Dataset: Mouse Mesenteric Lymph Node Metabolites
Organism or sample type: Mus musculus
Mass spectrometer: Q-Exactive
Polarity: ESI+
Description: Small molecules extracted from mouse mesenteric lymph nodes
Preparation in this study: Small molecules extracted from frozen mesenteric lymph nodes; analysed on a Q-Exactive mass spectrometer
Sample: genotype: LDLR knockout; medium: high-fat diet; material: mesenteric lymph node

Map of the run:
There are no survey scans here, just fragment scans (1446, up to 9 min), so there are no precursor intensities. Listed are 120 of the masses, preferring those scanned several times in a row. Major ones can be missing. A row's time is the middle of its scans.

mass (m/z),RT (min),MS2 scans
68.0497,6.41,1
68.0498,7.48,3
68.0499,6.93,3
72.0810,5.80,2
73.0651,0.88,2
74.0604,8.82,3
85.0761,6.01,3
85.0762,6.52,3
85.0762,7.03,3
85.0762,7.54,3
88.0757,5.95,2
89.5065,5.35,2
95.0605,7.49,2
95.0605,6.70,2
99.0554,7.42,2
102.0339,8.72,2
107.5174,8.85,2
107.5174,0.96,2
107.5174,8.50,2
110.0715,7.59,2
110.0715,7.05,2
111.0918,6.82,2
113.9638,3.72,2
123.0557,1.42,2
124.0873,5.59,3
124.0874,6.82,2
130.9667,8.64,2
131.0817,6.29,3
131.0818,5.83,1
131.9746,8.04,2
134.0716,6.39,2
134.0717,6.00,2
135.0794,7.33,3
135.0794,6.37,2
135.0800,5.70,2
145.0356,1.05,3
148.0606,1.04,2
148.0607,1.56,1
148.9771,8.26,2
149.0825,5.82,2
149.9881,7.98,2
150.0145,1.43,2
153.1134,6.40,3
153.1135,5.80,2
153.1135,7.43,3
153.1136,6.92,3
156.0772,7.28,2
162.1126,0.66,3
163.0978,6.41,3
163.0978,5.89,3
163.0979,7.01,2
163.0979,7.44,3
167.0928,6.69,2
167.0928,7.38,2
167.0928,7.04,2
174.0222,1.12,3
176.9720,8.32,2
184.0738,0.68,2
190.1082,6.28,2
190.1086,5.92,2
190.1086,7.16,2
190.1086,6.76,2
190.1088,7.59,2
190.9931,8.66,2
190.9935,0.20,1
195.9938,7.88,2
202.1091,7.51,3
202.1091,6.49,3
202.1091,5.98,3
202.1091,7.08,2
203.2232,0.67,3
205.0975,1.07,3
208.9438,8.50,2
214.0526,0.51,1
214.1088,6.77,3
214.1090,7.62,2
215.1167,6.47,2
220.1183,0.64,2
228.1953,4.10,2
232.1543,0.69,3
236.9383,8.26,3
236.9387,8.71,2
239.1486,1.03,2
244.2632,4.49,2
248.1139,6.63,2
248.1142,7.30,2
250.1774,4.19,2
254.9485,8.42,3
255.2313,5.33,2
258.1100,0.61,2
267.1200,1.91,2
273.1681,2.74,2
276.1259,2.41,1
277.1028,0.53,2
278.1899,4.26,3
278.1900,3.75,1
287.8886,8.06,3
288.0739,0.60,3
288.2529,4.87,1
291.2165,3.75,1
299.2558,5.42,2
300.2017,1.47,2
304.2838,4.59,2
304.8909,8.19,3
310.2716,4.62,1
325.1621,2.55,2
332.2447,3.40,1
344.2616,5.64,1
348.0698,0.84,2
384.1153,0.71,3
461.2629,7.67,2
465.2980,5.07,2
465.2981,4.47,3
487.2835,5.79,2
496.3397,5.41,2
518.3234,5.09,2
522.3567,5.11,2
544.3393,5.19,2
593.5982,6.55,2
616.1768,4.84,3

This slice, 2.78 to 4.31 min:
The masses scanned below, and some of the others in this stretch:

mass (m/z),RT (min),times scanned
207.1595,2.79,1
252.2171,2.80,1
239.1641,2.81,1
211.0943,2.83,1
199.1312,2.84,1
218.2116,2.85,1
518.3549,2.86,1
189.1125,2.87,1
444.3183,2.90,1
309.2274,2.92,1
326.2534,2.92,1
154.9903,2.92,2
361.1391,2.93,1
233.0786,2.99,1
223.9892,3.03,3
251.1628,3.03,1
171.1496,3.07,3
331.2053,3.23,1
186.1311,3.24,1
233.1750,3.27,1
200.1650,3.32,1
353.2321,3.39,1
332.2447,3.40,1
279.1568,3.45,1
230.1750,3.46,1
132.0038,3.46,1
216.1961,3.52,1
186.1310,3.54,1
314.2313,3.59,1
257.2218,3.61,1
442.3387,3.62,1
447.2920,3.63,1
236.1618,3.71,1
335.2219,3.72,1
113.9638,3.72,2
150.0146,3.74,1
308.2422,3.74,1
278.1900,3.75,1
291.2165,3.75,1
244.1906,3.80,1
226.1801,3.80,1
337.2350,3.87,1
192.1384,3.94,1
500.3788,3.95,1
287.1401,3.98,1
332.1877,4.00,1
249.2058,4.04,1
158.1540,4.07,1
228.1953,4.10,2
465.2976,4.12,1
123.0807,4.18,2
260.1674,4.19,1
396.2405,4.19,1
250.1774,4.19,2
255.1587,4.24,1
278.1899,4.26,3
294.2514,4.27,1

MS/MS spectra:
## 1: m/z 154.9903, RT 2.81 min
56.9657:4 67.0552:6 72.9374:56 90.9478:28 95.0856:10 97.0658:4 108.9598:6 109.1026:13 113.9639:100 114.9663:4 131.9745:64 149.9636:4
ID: Reads as inorganic or metal-containing ion. Estimated probability 0.80.

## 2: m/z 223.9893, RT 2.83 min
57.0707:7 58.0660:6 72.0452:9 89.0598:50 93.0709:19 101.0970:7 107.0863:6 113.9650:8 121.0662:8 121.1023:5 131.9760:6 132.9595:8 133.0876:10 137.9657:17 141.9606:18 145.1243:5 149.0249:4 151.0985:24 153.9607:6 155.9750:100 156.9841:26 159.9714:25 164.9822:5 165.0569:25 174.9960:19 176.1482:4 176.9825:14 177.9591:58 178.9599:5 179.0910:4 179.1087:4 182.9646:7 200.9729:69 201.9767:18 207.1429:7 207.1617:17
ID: Reads as inorganic or metal-containing ion. Estimated probability 0.80.

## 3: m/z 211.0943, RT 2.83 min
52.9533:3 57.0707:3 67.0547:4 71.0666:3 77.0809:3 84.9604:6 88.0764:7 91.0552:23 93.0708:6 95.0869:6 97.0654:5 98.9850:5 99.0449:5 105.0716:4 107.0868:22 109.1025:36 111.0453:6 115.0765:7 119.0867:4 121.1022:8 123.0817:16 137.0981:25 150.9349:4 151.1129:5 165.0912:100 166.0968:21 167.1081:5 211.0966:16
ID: Likely formula C11H14O4 ([M+H]+, ion C11H15O4+). Estimated probability 0.75.
Peak assignments:
  67.0547 C5H7+ (loss of C6H8O4)
  91.0552 C7H7+ (loss of C4H8O4)
  93.0708 C7H9+ (loss of C4H6O4)
  95.0869 C7H11+ (loss of C4H4O4)
  97.0654 C6H9O+ (loss of C5H6O3)
  99.0449 C5H7O2+ (loss of C6H8O2)
  107.0868 C8H11+ (loss of C3H4O4)
  109.1025 C8H13+ (loss of C3H2O4)
  111.0453 C6H7O2+ (loss of C5H8O2)
  115.0765 C6H11O2+ (loss of C5H4O2)
  119.0867 C9H11+ (loss of C2H4O4)
  121.1022 C9H13+ (loss of C2H2O4)
  123.0817 C8H11O+ (loss of C3H4O3)
  165.0912 C10H13O2+ (loss of CH2O2)
  167.1081 C10H15O2+ (loss of CO2)
  211.0966 precursor

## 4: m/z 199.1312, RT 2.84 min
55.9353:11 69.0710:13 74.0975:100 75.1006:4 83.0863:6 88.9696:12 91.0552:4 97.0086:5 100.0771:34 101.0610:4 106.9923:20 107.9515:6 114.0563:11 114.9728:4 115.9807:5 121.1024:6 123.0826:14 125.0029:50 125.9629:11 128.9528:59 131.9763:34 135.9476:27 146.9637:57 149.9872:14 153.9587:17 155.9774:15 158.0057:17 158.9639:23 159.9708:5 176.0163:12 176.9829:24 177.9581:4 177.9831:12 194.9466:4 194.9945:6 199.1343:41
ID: Ion formula probably C9H20NaO3+. This ion alone may not settle the call. Much of the strong signal is not assigned to this ion.

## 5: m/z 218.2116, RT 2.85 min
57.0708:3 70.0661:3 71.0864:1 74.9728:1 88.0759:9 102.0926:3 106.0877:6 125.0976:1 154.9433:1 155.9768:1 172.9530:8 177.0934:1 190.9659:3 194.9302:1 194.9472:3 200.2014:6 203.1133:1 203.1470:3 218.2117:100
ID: Composition C12H28NO2+; not identified further.

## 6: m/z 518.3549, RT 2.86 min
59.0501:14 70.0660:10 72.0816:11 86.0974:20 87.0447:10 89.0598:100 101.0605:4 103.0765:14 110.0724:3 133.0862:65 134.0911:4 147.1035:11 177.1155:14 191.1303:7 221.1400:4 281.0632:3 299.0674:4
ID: Likely formula C23H48O11 ([M+NH4]+, ion C23H52NO11+). Estimated probability 0.95.
Chance of each structure for C23H48O11 [M+NH4]+:
  CC(C)OCCOCCOCCOCCOCCOCCOCCOCCOCCOCCO: 0.15
  CCOCCOCCOCCOCCOCCOCCOCCOCCOCCOCCOC: 0.12
  CCCOCCOCCOCCOCCOCCOCCOCCOCCOCCOCCO: 0.05
  not listed: 0.68
Peak assignments:
  59.0501 C3H7O+
  87.0447 C4H7O2+
  89.0598 C4H9O2+
  101.0605 C5H9O2+
  103.0765 C5H11O2+
  133.0862 C6H13O3+
  177.1155 C11H15NO+•

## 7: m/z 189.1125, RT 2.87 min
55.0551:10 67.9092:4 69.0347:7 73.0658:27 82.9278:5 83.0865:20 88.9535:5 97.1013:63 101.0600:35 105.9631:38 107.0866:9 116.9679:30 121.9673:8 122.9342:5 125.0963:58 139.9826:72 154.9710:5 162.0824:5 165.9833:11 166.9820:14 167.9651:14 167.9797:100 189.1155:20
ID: Ion formula probably C9H17O4+. Much of the strong signal is not assigned to this ion.

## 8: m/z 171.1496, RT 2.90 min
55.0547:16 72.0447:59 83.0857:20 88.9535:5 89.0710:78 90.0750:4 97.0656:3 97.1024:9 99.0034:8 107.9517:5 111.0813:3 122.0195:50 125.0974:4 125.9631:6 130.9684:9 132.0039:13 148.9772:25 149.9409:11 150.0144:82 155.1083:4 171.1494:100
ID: Composition C9H19N2O+; not identified further. This scan alone may not settle the call.

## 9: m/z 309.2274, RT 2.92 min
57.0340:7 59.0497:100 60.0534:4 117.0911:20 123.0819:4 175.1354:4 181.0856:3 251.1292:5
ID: Likely formula C15H32O6 ([M+H]+, ion C15H33O6+). Estimated probability 0.98. Class: Organooxygen compounds.
Chance of each structure for C15H32O6 [M+H]+:
  PPG (5), CC(O)COC(C)COC(C)COC(C)COC(C)CO: 0.28
  CC(O)COCC(C)OC(C)COCC(C)OC(C)CO: 0.08
  CC(O)COC(C)COCC(C)OCC(C)OCC(C)O: 0.04
  OCCCOCCCOCCCOCCCOCCCO: 0.03
  not listed: 0.57
Peak assignments:
  57.0340 C3H5O+
  59.0497 C3H7O+
  117.0911 C6H13O2+ (loss of C9H20O4)

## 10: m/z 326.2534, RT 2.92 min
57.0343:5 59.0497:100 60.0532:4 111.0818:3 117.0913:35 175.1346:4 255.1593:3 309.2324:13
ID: Elutes with scan 9, and the two masses fit one molecule, C15H32O6, as [M+H]+ there and [M+NH4]+ here. Likely PPG (5), CC(O)COC(C)COC(C)COC(C)COC(C)CO (C15H32O6, [M+NH4]+). Estimated probability 0.70.
Chance of each structure for C15H32O6 [M+NH4]+:
  PPG (5), CC(O)COC(C)COC(C)COC(C)COC(C)CO: 0.70
  OCCCOCCCOCCCOCCCOCCCO: 0.09
  CC(O)COCC(C)OC(C)COCC(C)OC(C)CO: 0.03
  not listed: 0.18
Peak assignments:
  57.0343 C3H5O+
  59.0497 C3H7O+
  117.0913 C6H13O2+

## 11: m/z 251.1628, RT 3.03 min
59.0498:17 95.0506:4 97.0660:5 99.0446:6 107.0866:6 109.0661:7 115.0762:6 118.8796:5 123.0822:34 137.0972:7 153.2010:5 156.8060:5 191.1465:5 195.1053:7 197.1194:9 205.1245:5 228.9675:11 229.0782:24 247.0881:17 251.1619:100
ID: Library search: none. No formula scored well. Low-mass fragments fit 115.0762 C6H11O2+, 97.0660 C6H9O+, 59.0498 C3H7O+.

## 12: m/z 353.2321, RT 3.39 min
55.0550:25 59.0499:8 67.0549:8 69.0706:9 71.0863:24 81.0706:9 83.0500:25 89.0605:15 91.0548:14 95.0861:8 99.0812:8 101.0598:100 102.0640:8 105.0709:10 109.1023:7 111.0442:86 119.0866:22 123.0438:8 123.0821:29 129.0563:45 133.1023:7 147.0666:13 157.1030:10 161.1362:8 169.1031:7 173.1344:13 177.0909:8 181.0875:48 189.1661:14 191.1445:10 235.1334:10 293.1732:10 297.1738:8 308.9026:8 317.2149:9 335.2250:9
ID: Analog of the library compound (CCC=CCC(O)C=CC1C(O)CC2OC(=CCCCC(=O)O)CC21); mass difference +2.0157, +H2. 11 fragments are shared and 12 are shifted. Ion C20H33O5+, neutral C20H32O5. The link is tentative.
Peak assignments:
  55.0550 C4H7+
  67.0549 C5H7+
  69.0706 C5H9+
  71.0863 C5H11+
  81.0706 C6H9+
  83.0500 C5H7O+
  91.0548 C7H7+
  95.0861 C7H11+
  101.0598 C5H9O2+
  105.0709 C8H9+
  109.1023 C8H13+
  111.0442 C6H7O2+
  119.0866 C9H11+
  133.1023 C10H13+
  147.0666 C6H11O4+
  181.0875 C10H13O3+ (loss of C10H20O2)

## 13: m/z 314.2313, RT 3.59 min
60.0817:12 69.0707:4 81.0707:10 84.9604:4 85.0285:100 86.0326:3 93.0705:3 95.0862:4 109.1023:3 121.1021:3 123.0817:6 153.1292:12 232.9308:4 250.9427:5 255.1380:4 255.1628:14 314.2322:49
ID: Composition C17H32NO4+; not identified further. Estimated probability 1.00. Class: Fatty Acyls.
Peak assignments:
  60.0817 C3H10N+
  81.0707 C6H9+
  85.0285 C4H5O2+
  95.0862 C7H11+
  123.0817 C8H11O+ (loss of C9H21NO3)
  314.2322 precursor

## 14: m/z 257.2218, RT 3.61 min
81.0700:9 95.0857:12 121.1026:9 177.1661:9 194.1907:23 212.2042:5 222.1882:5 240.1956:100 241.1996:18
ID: Likely formula C14H28N2O2 ([M+H]+, ion C14H29N2O2+). Estimated probability 0.78. Class: Fatty Acyls.
Chance of each structure:
  tetradecanediamide, NC(=O)CCCCCCCCCCCCC(N)=O as [M+H]+: 0.44
  13-cyanotridecanoic acid, N#CCCCCCCCCCCCCC(=O)O as [M+NH4]+: 0.07
  not listed: 0.49
Peak assignments:
  81.0700 C6H9+ (loss of C8H20N2O2)
  95.0857 C7H11+ (loss of C7H18N2O2)
  194.1907 C13H24N+ (loss of CH5NO2)
  240.1956 C14H26NO2+ (loss of NH3)

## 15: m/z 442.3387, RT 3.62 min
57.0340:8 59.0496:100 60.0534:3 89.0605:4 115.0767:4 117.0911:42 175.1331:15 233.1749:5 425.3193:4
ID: Likely PPG (7), CC(O)COC(C)COC(C)COC(C)COC(C)COC(C)COC(C)CO (C21H44O8, [M+NH4]+). Estimated probability 0.86.
Chance of each structure for C21H44O8 [M+NH4]+:
  PPG (7), CC(O)COC(C)COC(C)COC(C)COC(C)COC(C)COC(C)CO: 0.86
  CC(O)COCC(C)OCC(C)OCC(C)OCC(C)OCC(C)OCC(C)O: 0.03
  not listed: 0.11
Peak assignments:
  57.0340 C3H5O+
  59.0496 C3H7O+
  89.0605 C4H9O2+
  117.0911 C6H13O2+
  175.1331 C9H19O3+
  233.1749 C12H25O4+

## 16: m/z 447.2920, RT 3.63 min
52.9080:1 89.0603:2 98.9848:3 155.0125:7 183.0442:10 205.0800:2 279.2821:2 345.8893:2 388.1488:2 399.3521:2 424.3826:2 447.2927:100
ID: Appears at about the same time as scan 15, and the two masses fit one molecule, C21H44O8, as [M+NH4]+ there and [M+Na]+ here. That would make the ion C21H44NaO8+.

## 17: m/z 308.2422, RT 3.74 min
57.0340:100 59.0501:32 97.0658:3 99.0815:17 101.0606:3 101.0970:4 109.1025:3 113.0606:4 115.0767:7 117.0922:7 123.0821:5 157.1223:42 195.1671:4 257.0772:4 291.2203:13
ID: Likely formula C15H30O5 ([M+NH4]+, ion C15H34NO5+). Estimated probability 0.96.
Chance of each structure for C15H30O5 [M+NH4]+:
  C=CCOCC(C)OCC(C)OCC(C)OCC(C)O: 0.44
  2-[2-[2-(2-prop-2-enoxypropoxy)propoxy]propoxy]propan-1-ol, C=CCOC(C)COC(C)COC(C)COC(C)CO: 0.09
  CC1COC(C)COC(C)COC(C)COC(C)CO1 (in silico): 0.03
  not listed: 0.44
Peak assignments:
  57.0340 C3H5O+
  59.0501 C3H7O+
  99.0815 C6H11O+
  113.0606 C6H9O2+
  115.0767 C6H11O2+
  117.0922 C6H13O2+ (loss of C9H21NO3)
  157.1223 C9H17O2+

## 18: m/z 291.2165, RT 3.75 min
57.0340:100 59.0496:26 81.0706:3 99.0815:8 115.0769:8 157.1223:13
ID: Appears at about the same time as scan 17, and the two masses fit one molecule, C15H30O5, as [M+NH4]+ there and [M+H]+ here. Tentatively C=CCOCC(C)OCC(C)OCC(C)OCC(C)O or a related isomer (C15H30O5, [M+H]+). Estimated probability 0.51.
Chance of each structure for C15H30O5 [M+H]+:
  C=CCOCC(C)OCC(C)OCC(C)OCC(C)O: 0.40
  2-[2-[2-(2-prop-2-enoxypropoxy)propoxy]propoxy]propan-1-ol, C=CCOC(C)COC(C)COC(C)COC(C)CO: 0.18
  not listed: 0.42
Peak assignments:
  57.0340 C3H5O+
  59.0496 C3H7O+
  99.0815 C6H11O+ (loss of C9H20O4)
  157.1223 C9H17O2+ (loss of C6H14O3)

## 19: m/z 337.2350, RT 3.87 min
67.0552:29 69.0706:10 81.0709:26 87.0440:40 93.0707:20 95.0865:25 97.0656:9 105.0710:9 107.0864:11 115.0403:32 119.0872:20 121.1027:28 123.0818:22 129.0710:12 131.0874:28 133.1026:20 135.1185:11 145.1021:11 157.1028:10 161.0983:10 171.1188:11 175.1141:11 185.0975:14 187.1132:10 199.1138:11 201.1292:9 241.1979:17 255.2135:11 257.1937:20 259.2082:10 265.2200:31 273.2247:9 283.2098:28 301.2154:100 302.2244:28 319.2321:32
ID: Composition C20H33O4+; not identified further. Estimated probability 1.00.
Peak assignments:
  67.0552 C5H7+
  69.0706 C5H9+
  81.0709 C6H9+
  87.0440 C4H7O2+
  93.0707 C7H9+
  95.0865 C7H11+
  97.0656 C6H9O+
  105.0710 C8H9+
  107.0864 C8H11+
  115.0403 C5H7O3+
  123.0818 C8H11O+
  129.0710 C10H9+
  133.1026 C10H13+
  145.1021 C11H13+ (loss of C9H20O4)
  185.0975 C13H13O+
  301.2154 C20H29O2+ (loss of 2 H2O)
  302.2244 C20H30O2+•

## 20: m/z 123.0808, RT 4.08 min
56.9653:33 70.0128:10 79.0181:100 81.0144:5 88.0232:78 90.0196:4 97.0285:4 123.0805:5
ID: Likely formula C8H10O ([M+H]+, ion C8H11O+). Much of the strong signal is not assigned to this ion.

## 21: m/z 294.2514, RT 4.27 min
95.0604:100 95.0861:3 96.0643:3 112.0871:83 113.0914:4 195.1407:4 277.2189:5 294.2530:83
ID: Likely formula C17H31N3O ([M+H]+, ion C17H32N3O+). Estimated probability 0.97. Class: Fatty Acyls.
Peak assignments:
  95.0604 C5H7N2+ (loss of C12H25NO)
  112.0871 C5H10N3+ (loss of C12H22O)
  294.2530 precursor

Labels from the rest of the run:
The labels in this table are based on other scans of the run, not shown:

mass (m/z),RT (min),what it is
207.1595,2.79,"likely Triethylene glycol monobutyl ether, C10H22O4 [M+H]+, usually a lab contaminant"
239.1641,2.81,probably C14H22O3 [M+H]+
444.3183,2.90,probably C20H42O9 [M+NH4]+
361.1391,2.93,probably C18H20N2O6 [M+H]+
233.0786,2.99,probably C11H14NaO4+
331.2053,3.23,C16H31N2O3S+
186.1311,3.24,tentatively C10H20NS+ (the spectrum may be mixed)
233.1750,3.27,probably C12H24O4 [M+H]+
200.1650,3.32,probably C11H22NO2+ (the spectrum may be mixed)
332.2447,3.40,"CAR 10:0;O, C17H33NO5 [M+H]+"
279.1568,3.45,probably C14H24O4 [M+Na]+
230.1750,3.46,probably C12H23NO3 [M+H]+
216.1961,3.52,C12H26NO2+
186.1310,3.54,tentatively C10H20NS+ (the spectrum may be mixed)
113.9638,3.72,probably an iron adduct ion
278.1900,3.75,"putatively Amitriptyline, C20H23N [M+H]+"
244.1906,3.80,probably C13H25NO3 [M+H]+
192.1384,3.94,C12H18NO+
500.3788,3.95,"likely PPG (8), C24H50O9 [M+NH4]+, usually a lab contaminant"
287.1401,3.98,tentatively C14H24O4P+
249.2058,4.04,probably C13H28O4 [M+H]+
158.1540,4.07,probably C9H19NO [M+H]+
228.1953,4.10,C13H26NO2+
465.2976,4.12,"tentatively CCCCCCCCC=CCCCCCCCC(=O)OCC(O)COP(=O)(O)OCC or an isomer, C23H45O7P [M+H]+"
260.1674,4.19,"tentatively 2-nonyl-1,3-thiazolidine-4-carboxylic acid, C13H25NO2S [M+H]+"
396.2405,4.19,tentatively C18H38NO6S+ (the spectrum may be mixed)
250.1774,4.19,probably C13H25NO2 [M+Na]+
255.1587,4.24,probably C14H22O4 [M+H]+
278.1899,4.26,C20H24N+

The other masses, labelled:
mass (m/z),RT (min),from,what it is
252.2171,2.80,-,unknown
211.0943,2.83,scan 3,probably C11H14O4 [M+H]+
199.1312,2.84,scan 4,tentatively C9H20NaO3+ (the spectrum may be mixed)
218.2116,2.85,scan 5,probably C12H28NO2+
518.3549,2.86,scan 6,probably C23H48O11 [M+NH4]+
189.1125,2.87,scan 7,tentatively C9H17O4+ (the spectrum may be mixed)
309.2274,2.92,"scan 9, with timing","probably [M+H]+ of the molecule that gives 326.2534 (likely PPG (5)), usually a lab contaminant"
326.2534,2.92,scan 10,"likely PPG (5), C15H32O6 [M+NH4]+, usually a lab contaminant"
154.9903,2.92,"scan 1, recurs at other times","probably an inorganic or metal-containing ion (perhaps background, or a peak's tail)"
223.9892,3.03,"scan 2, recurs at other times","probably an inorganic or metal-containing ion (perhaps background, or a peak's tail)"
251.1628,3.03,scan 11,unknown
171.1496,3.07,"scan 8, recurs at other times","probably C9H19N2O+ (perhaps background, or a peak's tail)"
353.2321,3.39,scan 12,C20H33O5+
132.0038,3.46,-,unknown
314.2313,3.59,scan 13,C17H32NO4+
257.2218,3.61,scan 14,probably C14H28N2O2 [M+H]+
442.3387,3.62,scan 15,"likely PPG (7), C21H44O8 [M+NH4]+, usually a lab contaminant"
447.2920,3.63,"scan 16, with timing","probably [M+Na]+ of the molecule that gives 442.3387 (likely PPG (7)), usually a lab contaminant"
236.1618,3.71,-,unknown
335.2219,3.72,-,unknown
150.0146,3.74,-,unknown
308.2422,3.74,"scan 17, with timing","probably [M+NH4]+ of the molecule that gives 291.2165 (tentatively C=CCOCC(C)OCC(C)OCC(C)OCC(C)O or an isomer), usually a lab contaminant"
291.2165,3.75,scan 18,"tentatively C=CCOCC(C)OCC(C)OCC(C)OCC(C)O or an isomer, C15H30O5 [M+H]+, usually a lab contaminant"
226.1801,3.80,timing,probably [M+H-H2O]+ of the molecule that gives 244.1906 (C13H25NO3)
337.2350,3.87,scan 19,C20H33O4+
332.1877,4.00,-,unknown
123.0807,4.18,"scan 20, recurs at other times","probably C8H10O [M+H]+ (the spectrum may be mixed) (perhaps background, or a peak's tail)"
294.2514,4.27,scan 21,probably C17H31N3O [M+H]+

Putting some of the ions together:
- At 2.92 min, 2 masses probably come from one molecule, likely PPG (5) (C15H32O6), usually a lab contaminant: 326.2534 [M+NH4]+ and 309.2274 [M+H]+.
- At 3.62 min, 2 masses probably come from one molecule, likely PPG (7) (C21H44O8), usually a lab contaminant: 442.3387 [M+NH4]+ and 447.2920 [M+Na]+.
- At 3.75 min, 2 masses probably come from one molecule, tentatively C=CCOCC(C)OCC(C)OCC(C)OCC(C)O or an isomer (C15H30O5), usually a lab contaminant: 291.2165 [M+H]+ and 308.2422 [M+NH4]+.
- At 3.80 min, 2 masses probably come from one molecule, C13H25NO3: 244.1906 [M+H]+ and 226.1801 [M+H-H2O]+.